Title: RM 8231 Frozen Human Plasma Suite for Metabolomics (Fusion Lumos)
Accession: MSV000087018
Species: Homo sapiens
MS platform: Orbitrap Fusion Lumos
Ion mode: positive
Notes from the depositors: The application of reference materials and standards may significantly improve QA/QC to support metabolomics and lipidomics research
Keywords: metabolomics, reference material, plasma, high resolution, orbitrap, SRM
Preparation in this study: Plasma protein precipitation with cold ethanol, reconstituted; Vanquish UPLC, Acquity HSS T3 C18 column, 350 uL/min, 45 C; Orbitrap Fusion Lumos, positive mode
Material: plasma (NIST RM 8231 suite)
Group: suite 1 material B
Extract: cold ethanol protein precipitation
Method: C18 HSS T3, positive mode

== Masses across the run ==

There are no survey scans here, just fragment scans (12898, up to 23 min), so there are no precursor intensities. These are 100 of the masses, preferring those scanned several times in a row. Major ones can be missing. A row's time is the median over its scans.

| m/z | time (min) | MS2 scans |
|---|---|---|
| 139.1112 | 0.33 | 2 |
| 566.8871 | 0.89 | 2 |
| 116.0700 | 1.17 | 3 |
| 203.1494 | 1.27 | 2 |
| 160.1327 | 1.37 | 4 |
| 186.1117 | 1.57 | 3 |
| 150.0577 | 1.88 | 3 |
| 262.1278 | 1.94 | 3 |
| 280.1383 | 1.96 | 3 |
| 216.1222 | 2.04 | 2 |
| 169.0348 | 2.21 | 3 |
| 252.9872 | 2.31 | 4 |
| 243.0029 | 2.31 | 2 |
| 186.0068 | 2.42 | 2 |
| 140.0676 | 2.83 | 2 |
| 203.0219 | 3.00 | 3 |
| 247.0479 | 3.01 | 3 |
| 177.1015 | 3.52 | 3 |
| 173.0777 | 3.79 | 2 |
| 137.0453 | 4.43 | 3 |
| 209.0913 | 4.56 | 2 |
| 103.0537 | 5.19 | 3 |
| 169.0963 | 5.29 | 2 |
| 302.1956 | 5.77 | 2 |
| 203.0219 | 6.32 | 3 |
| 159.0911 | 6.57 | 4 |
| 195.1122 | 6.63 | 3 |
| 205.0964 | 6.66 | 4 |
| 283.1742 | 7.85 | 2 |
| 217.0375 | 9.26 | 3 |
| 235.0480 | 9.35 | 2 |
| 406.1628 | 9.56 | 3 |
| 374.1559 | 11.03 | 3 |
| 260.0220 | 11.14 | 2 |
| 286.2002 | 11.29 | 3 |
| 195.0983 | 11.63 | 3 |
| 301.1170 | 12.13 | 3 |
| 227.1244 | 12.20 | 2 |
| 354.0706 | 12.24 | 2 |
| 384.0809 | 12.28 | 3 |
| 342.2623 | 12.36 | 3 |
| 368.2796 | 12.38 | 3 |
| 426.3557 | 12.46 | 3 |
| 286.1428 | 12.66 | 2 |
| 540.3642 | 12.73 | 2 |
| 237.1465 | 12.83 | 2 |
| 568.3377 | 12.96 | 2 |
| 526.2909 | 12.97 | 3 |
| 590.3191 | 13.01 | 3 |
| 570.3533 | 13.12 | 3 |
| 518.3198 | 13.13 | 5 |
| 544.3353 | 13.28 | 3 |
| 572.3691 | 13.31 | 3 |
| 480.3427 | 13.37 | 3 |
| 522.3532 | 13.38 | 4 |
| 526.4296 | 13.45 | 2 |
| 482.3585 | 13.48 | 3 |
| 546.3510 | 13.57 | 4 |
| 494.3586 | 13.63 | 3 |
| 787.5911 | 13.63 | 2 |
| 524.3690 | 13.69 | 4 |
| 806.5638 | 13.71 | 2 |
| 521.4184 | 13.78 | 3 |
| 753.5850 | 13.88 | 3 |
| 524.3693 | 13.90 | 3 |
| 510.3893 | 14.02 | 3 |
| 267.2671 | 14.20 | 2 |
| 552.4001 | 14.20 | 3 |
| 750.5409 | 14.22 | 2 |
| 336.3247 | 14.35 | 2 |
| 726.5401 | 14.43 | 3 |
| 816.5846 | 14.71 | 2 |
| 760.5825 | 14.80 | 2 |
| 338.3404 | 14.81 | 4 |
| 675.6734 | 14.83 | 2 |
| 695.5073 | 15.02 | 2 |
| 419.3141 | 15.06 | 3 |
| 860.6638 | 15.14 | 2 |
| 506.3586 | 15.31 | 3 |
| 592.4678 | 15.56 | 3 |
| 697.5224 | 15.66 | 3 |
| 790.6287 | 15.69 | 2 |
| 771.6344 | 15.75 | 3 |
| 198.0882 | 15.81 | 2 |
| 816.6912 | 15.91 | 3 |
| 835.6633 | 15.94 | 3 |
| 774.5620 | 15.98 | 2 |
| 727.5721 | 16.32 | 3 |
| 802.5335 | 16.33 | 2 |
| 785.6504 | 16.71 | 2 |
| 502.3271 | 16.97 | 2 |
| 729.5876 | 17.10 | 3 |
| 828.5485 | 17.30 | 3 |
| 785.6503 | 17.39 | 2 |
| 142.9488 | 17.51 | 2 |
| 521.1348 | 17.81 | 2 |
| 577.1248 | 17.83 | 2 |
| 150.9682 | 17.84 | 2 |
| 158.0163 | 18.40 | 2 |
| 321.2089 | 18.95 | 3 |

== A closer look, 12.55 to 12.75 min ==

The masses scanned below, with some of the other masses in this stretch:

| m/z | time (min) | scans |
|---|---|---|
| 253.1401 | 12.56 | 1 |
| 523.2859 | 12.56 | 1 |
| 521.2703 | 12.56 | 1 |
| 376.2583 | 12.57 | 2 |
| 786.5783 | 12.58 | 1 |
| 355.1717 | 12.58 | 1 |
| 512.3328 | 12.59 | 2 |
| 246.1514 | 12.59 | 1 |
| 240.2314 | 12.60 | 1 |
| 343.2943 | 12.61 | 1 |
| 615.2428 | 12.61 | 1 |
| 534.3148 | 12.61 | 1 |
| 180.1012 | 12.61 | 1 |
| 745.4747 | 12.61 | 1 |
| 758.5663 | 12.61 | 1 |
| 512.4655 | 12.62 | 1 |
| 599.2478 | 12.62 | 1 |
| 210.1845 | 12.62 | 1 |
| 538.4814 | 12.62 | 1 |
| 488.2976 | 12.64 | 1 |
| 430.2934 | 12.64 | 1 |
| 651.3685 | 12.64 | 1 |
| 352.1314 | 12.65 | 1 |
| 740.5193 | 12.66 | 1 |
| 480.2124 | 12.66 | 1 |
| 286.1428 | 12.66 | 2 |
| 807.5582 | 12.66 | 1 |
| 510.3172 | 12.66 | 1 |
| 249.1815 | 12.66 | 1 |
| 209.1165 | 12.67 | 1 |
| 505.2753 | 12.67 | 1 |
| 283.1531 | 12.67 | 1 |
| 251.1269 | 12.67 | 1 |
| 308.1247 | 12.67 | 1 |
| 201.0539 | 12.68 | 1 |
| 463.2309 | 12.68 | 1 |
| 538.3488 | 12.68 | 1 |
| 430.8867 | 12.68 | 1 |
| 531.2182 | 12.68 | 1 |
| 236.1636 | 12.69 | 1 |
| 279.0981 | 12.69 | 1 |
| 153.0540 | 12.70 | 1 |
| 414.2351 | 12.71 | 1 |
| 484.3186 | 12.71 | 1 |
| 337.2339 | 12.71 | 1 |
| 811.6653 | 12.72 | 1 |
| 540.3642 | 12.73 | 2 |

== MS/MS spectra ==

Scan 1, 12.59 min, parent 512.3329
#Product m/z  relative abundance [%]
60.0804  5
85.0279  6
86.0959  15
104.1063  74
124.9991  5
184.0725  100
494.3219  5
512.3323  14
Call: A weak lead: LPC 16:0;O, C24H50NO8P, [M+H]+.
Peaks: 512.3323: C24H51NO8P+ precursor | 494.3219: C24H49NO7P+ | 184.0725: C5H15NO4P+ | 124.9991: C2H6O4P+ | 104.1063: C5H14NO+ | 86.0959: C5H12N+ | 85.0279: C4H5O2+ | 60.0804: C3H10N+

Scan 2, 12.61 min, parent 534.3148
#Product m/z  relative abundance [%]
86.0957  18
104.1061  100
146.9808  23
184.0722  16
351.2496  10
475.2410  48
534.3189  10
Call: Comes out with scan 1, and the two masses fit one molecule, C24H50NO8P, as [M+H]+ there and [M+Na]+ here. A weak lead: LPC 16:0;O, C24H50NO8P, [M+Na]+.
Peaks: 534.3189: C24H50NNaO8P+ precursor | 475.2410: C21H41NaO8P+ | 351.2496: C21H35O4+ | 146.9808: C2H5NaO4P+ | 104.1061: C5H14NO+ | 86.0957: C5H12N+

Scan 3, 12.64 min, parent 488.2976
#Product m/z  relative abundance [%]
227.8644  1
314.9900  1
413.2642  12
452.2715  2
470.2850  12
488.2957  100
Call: [M+Na]+ of C26H43NO6; probably glycocholic acid, CC(CCC(=O)NCC(=O)O)C1CCC2C3C(O)CC4CC(O)CCC4(C)C3CC(O)C12C or a near isomer. Likely class: Steroids and steroid derivatives.
Structure candidates for C26H43NO6 [M+Na]+, most likely first: glycocholic acid, CC(CCC(=O)NCC(=O)O)C1CCC2C3C(O)CC4CC(O)CCC4(C)C3CC(O)C12C 0.14 | CC(CCC(=O)NCC(=O)O)C1CCC2C3CC(O)C4CC(O)CCC4(C)C3CC(O)C12C 0.13 | glycohyocholic acid, CC(CCC(=O)NCC(=O)O)C1CCC2C3C(O)C(O)C4CC(O)CCC4(C)C3CCC12C 0.06 | CC(CCC(=O)NCC(=O)O)C1CCC2C3(O)CCC4CC(O)CCC4(C)C3CC(O)C12C 0.04 | not listed 0.63
Peaks: 488.2957: C26H43NNaO6+ precursor | 470.2850: C26H41NNaO5+ | 413.2642: C24H38NaO4+

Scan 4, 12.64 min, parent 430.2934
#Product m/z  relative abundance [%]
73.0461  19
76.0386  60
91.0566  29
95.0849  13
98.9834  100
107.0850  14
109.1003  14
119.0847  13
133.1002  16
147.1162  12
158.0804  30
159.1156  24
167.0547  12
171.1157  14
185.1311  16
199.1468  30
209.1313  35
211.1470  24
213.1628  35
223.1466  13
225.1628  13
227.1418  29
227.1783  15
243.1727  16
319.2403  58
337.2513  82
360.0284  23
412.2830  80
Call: Composition C26H40NO4+; not identified further. Likely class: Steroids and steroid derivatives.
Peaks: 412.2830: C26H38NO3+ | 337.2513: C24H33O+ | 319.2403: C24H31+ | 243.1727: C17H23O+ | 227.1783: C17H23+ | 227.1418: C16H19O+ | 225.1628: C17H21+ | 223.1466: C17H19+ | 213.1628: C16H21+ | 211.1470: C16H19+ | 209.1313: C16H17+ | 199.1468: C15H19+ | 185.1311: C14H17+ | 171.1157: C13H15+ | 159.1156: C12H15+ | 158.0804: C7H12NO3+ | 147.1162: C11H15+ | 133.1002: C10H13+ | 119.0847: C9H11+ | 109.1003: C8H13+ | 107.0850: C8H11+ | 95.0849: C7H11+ | 76.0386: C2H6NO2+

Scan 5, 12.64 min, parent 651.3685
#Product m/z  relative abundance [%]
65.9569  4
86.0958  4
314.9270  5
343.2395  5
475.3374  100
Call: Ion formula probably C33H56NaO11+.
Peaks: 343.2395: C26H31+

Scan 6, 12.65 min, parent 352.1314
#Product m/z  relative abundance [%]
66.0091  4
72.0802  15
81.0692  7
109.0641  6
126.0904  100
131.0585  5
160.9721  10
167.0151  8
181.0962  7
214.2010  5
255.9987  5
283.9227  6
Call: [M+H]+ of C16H21N3O4S; best candidate, uncertain: CCC1=C(C)CN(C(=O)NCCc2ccc(S(N)(=O)=O)cc2)C1=O. Likely class: Benzene and substituted derivatives.
Structure candidates for C16H21N3O4S [M+H]+, most likely first: CCC1=C(C)CN(C(=O)NCCc2ccc(S(N)(=O)=O)cc2)C1=O 0.59 | not listed 0.41
Peaks: 181.0962: C9H13N2O2+ | 167.0151: C8H7O2S+ | 131.0585: C8H7N2+ | 126.0904: C7H12NO+ | 109.0641: C7H9O+ | 81.0692: C6H9+ | 72.0802: C4H10N+

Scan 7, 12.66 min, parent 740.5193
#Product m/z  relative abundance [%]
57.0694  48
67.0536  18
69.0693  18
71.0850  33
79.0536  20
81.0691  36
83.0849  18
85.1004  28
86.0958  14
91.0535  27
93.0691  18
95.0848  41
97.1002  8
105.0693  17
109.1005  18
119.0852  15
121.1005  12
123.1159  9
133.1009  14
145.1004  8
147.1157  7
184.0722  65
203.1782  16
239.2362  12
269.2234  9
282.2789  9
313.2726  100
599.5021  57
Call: Composition C41H75NO8P+; not identified further. Likely class: Glycerophospholipids.
Peaks: 203.1782: C15H23+ | 184.0722: C5H15NO4P+ | 147.1157: C11H15+ | 145.1004: C11H13+ | 133.1009: C10H13+ | 123.1159: C9H15+ | 121.1005: C9H13+ | 119.0852: C9H11+ | 109.1005: C8H13+ | 105.0693: C8H9+ | 97.1002: C7H13+ | 95.0848: C7H11+ | 93.0691: C7H9+ | 91.0535: C7H7+ | 86.0958: C5H12N+ | 85.1004: C6H13+ | 83.0849: C6H11+ | 81.0691: C6H9+ | 79.0536: C6H7+ | 71.0850: C5H11+ | 69.0693: C5H9+ | 67.0536: C5H7+ | 57.0694: C4H9+

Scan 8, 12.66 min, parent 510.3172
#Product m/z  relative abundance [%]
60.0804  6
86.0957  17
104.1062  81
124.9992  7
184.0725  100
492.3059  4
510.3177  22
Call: A weak lead: LPC 16:1;O, C24H48NO8P, [M+H]+.
Peaks: 510.3177: C24H49NO8P+ precursor | 492.3059: C24H47NO7P+ | 184.0725: C5H15NO4P+ | 124.9992: C2H6O4P+ | 104.1062: C5H14NO+ | 86.0957: C5H12N+ | 60.0804: C3H10N+

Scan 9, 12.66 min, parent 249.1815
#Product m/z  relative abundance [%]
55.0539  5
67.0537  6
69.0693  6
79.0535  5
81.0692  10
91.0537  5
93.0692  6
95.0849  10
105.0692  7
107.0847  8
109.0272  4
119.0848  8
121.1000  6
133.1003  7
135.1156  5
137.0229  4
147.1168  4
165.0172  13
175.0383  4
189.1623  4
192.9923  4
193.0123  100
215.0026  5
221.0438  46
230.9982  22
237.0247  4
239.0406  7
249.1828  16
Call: Composition C14H26NaO2+; not identified further. Another ion of the same compound would help confirm this. Much of the strong signal is not assigned to this ion.

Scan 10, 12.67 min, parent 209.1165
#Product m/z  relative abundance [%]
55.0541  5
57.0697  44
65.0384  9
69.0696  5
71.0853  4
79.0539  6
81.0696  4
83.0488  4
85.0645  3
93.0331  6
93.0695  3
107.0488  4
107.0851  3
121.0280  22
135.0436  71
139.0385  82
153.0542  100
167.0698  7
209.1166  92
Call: Ion C12H17O3+, likely [M+H]+ of C12H16O3; structure open.
Peaks: 209.1166: C12H17O3+ precursor | 167.0698: C9H11O3+ | 153.0542: C8H9O3+ | 139.0385: C7H7O3+ | 135.0436: C8H7O2+ | 121.0280: C7H5O2+ | 93.0331: C6H5O+ | 83.0488: C5H7O+ | 79.0539: C6H7+ | 71.0853: C5H11+ | 69.0696: C5H9+ | 65.0384: C5H5+ | 57.0697: C4H9+ | 55.0541: C4H7+

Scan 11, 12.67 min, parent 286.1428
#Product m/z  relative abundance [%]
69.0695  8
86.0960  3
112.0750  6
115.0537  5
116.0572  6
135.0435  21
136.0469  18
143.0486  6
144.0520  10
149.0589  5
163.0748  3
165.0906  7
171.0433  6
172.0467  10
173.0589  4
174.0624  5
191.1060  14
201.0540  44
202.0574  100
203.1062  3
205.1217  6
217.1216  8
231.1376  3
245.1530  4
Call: Composition C17H20NO3+; not identified further. Much of the strong signal is not assigned to this ion.

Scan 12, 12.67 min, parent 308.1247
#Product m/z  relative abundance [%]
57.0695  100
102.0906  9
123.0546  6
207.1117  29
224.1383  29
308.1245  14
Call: [M+Na]+ of C17H19NO3, probably Piperine, O=C(C=CC=Cc1ccc2c(c1)OCO2)N1CCCCC1.
Structure candidates for C17H19NO3 [M+Na]+, most likely first: Piperine, O=C(C=CC=Cc1ccc2c(c1)OCO2)N1CCCCC1 0.80 | not listed 0.20
Peaks: 308.1245: C17H19NNaO3+ precursor | 102.0906: C5H12NO+ | 57.0695: C4H9+

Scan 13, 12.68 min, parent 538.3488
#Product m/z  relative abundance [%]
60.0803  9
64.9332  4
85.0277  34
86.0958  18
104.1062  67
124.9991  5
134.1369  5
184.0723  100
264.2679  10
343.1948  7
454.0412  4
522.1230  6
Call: Probably LPC 18:1;O, C26H52NO8P, as [M+H]+.
Peaks: 184.0723: C5H15NO4P+ | 124.9991: C2H6O4P+ | 104.1062: C5H14NO+ | 86.0958: C5H12N+ | 85.0277: C4H5O2+ | 60.0803: C3H10N+

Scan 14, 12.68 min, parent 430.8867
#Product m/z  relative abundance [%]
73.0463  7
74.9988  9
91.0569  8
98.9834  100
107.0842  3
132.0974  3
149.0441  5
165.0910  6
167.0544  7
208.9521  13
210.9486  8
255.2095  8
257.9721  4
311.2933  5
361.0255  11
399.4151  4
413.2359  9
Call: Likely inorganic or metal-containing ion.

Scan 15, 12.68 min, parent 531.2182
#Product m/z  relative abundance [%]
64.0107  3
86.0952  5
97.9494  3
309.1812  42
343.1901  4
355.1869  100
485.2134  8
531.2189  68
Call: Ion C26H36NaO10+, likely [M+Na]+ of C26H36O10; structure open.
Peaks: 531.2189: C26H36NaO10+ precursor | 355.1869: C22H27O4+ | 309.1812: C19H26NaO2+

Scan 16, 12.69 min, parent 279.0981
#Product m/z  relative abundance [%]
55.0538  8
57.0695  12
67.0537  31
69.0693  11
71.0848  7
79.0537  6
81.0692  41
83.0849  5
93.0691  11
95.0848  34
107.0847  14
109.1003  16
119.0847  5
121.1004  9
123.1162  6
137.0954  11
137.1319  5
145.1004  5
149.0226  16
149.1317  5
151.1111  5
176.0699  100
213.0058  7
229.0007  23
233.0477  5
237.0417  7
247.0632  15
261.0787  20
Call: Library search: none. No confident formula. By mass alone: 137.1319 C10H17+, 137.0954 C9H13O+, 123.1162 C9H15+, 121.1004 C9H13+, 109.1003 C8H13+, 107.0847 C8H11+, 95.0848 C7H11+, 93.0691 C7H9+, 81.0692 C6H9+, 79.0537 C6H7+, 71.0848 C5H11+, 69.0693 C5H9+, 67.0537 C5H7+, 57.0695 C4H9+, 55.0538 C4H7+.

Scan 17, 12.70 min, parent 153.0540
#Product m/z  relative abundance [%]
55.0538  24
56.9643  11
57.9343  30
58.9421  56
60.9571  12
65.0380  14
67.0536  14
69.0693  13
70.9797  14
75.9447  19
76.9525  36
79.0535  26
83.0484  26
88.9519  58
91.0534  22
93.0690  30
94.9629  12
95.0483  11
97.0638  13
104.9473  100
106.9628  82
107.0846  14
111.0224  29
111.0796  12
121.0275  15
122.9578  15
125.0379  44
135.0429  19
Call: Ion C8H9O3+, likely [M+H]+ of C8H8O3; structure open. Much of the strong signal is not assigned to this ion.

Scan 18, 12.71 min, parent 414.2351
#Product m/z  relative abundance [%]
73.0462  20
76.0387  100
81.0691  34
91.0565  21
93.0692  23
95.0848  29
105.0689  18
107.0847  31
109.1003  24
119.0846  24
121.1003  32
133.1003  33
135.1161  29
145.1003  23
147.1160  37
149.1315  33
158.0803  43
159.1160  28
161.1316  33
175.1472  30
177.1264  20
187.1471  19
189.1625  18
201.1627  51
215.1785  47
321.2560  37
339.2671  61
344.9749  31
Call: Ion formula probably C21H33N3NaO4+. Another ion of the same compound would help confirm this.
Peaks: 215.1785: C16H23+ | 201.1627: C15H21+ | 189.1625: C14H21+ | 187.1471: C14H19+ | 177.1264: C12H17O+ | 175.1472: C13H19+ | 161.1316: C12H17+ | 159.1160: C12H15+ | 158.0803: C7H12NO3+ | 149.1315: C11H17+ | 147.1160: C11H15+ | 145.1003: C11H13+ | 135.1161: C10H15+ | 133.1003: C10H13+ | 121.1003: C9H13+ | 119.0846: C9H11+ | 109.1003: C8H13+ | 107.0847: C8H11+ | 105.0689: C8H9+ | 95.0848: C7H11+ | 93.0692: C7H9+ | 81.0691: C6H9+ | 76.0387: C2H6NO2+

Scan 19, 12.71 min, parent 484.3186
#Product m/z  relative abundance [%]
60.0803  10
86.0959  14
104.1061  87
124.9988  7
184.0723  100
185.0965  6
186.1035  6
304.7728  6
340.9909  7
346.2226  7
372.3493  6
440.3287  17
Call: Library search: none. No confident formula. By mass alone: 104.1061 C5H14NO+, 86.0959 C5H12N+, 60.0803 C3H10N+. Possible markers: 104.1061 (choline).

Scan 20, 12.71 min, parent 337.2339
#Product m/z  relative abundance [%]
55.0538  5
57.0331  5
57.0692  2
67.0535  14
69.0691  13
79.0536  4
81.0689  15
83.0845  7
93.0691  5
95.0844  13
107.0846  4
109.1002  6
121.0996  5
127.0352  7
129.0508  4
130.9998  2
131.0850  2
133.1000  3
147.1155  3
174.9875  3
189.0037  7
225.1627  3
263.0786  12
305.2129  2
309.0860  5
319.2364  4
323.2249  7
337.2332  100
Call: Ion C18H34NaO4+, likely [M+Na]+ of C18H34O4; structure open.
Peaks: 337.2332: C18H34NaO4+ precursor | 147.1155: C11H15+ | 133.1000: C10H13+ | 131.0850: C10H11+ | 129.0508: C4H10NaO3+ | 127.0352: C4H8NaO3+ | 121.0996: C9H13+ | 109.1002: C8H13+ | 107.0846: C8H11+ | 95.0844: C7H11+ | 93.0691: C7H9+ | 83.0845: C6H11+ | 81.0689: C6H9+ | 79.0536: C6H7+ | 69.0691: C5H9+ | 67.0535: C5H7+ | 57.0692: C4H9+ | 57.0331: C3H5O+ | 55.0538: C4H7+

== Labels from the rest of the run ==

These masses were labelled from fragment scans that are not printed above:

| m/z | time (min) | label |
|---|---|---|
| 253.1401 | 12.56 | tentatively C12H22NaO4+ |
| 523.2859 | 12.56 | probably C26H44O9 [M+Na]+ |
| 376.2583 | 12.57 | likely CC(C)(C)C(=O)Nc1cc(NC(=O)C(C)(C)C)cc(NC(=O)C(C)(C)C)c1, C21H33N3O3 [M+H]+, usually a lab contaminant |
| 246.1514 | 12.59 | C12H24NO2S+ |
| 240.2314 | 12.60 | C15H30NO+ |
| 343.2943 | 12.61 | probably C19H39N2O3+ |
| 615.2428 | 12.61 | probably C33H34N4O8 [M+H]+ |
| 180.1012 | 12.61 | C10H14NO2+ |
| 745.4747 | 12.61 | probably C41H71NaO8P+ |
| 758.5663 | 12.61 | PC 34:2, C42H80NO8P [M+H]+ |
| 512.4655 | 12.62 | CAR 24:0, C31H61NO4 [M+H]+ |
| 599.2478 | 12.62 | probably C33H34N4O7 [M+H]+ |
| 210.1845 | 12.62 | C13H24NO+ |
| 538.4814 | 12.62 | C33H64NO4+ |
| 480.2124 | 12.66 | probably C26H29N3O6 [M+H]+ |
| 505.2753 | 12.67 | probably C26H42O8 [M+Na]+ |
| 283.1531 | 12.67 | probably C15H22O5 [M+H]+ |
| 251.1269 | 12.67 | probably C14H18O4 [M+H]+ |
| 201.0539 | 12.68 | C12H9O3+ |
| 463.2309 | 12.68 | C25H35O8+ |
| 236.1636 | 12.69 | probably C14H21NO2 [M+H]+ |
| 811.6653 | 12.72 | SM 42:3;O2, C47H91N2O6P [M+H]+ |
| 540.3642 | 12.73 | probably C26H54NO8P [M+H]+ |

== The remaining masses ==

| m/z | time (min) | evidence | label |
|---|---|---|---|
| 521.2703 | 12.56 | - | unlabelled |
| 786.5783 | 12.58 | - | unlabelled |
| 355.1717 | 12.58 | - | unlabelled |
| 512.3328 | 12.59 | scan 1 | tentatively LPC 16:0;O, C24H50NO8P [M+H]+ |
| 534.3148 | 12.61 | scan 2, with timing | probably [M+Na]+ of the molecule that gives 512.3328 (tentatively LPC 16:0;O) |
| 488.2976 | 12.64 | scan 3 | likely glycocholic acid or an isomer, C26H43NO6 [M+Na]+ |
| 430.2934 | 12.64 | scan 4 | C26H40NO4+ |
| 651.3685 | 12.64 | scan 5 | tentatively C33H56NaO11+ |
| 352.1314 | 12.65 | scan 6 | tentatively CCC1=C(C)CN(C(=O)NCCc2ccc(S(N)(=O)=O)cc2)C1=O, C16H21N3O4S [M+H]+ |
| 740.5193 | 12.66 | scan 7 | C41H75NO8P+ |
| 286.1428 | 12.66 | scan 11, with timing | probably [M+H]+ of the molecule that gives 308.1247 (likely Piperine) |
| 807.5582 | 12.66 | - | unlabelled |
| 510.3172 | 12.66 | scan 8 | tentatively LPC 16:1;O, C24H48NO8P [M+H]+ |
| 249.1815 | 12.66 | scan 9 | probably C14H26NaO2+ (the spectrum may be mixed) |
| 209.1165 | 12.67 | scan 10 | probably C12H16O3 [M+H]+ |
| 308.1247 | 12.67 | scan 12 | likely Piperine, C17H19NO3 [M+Na]+ |
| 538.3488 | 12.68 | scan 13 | likely LPC 18:1;O, C26H52NO8P [M+H]+ |
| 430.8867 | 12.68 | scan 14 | probably an inorganic or metal-containing ion |
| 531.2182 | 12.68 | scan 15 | probably C26H36O10 [M+Na]+ |
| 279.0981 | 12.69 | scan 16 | unlabelled |
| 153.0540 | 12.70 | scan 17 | probably C8H8O3 [M+H]+ (the spectrum may be mixed) |
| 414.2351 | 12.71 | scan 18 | tentatively C21H33N3NaO4+ |
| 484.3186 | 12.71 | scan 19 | unlabelled |
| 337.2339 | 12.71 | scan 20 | probably C18H34O4 [M+Na]+ |

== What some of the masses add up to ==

- At 12.59 min, 2 masses probably come from one molecule, tentatively LPC 16:0;O (C24H50NO8P): 512.3328 [M+H]+ and 534.3148 [M+Na]+.
- At 12.67 min, 2 masses probably come from one molecule, likely Piperine (C17H19NO3): 308.1247 [M+Na]+ and 286.1428 [M+H]+.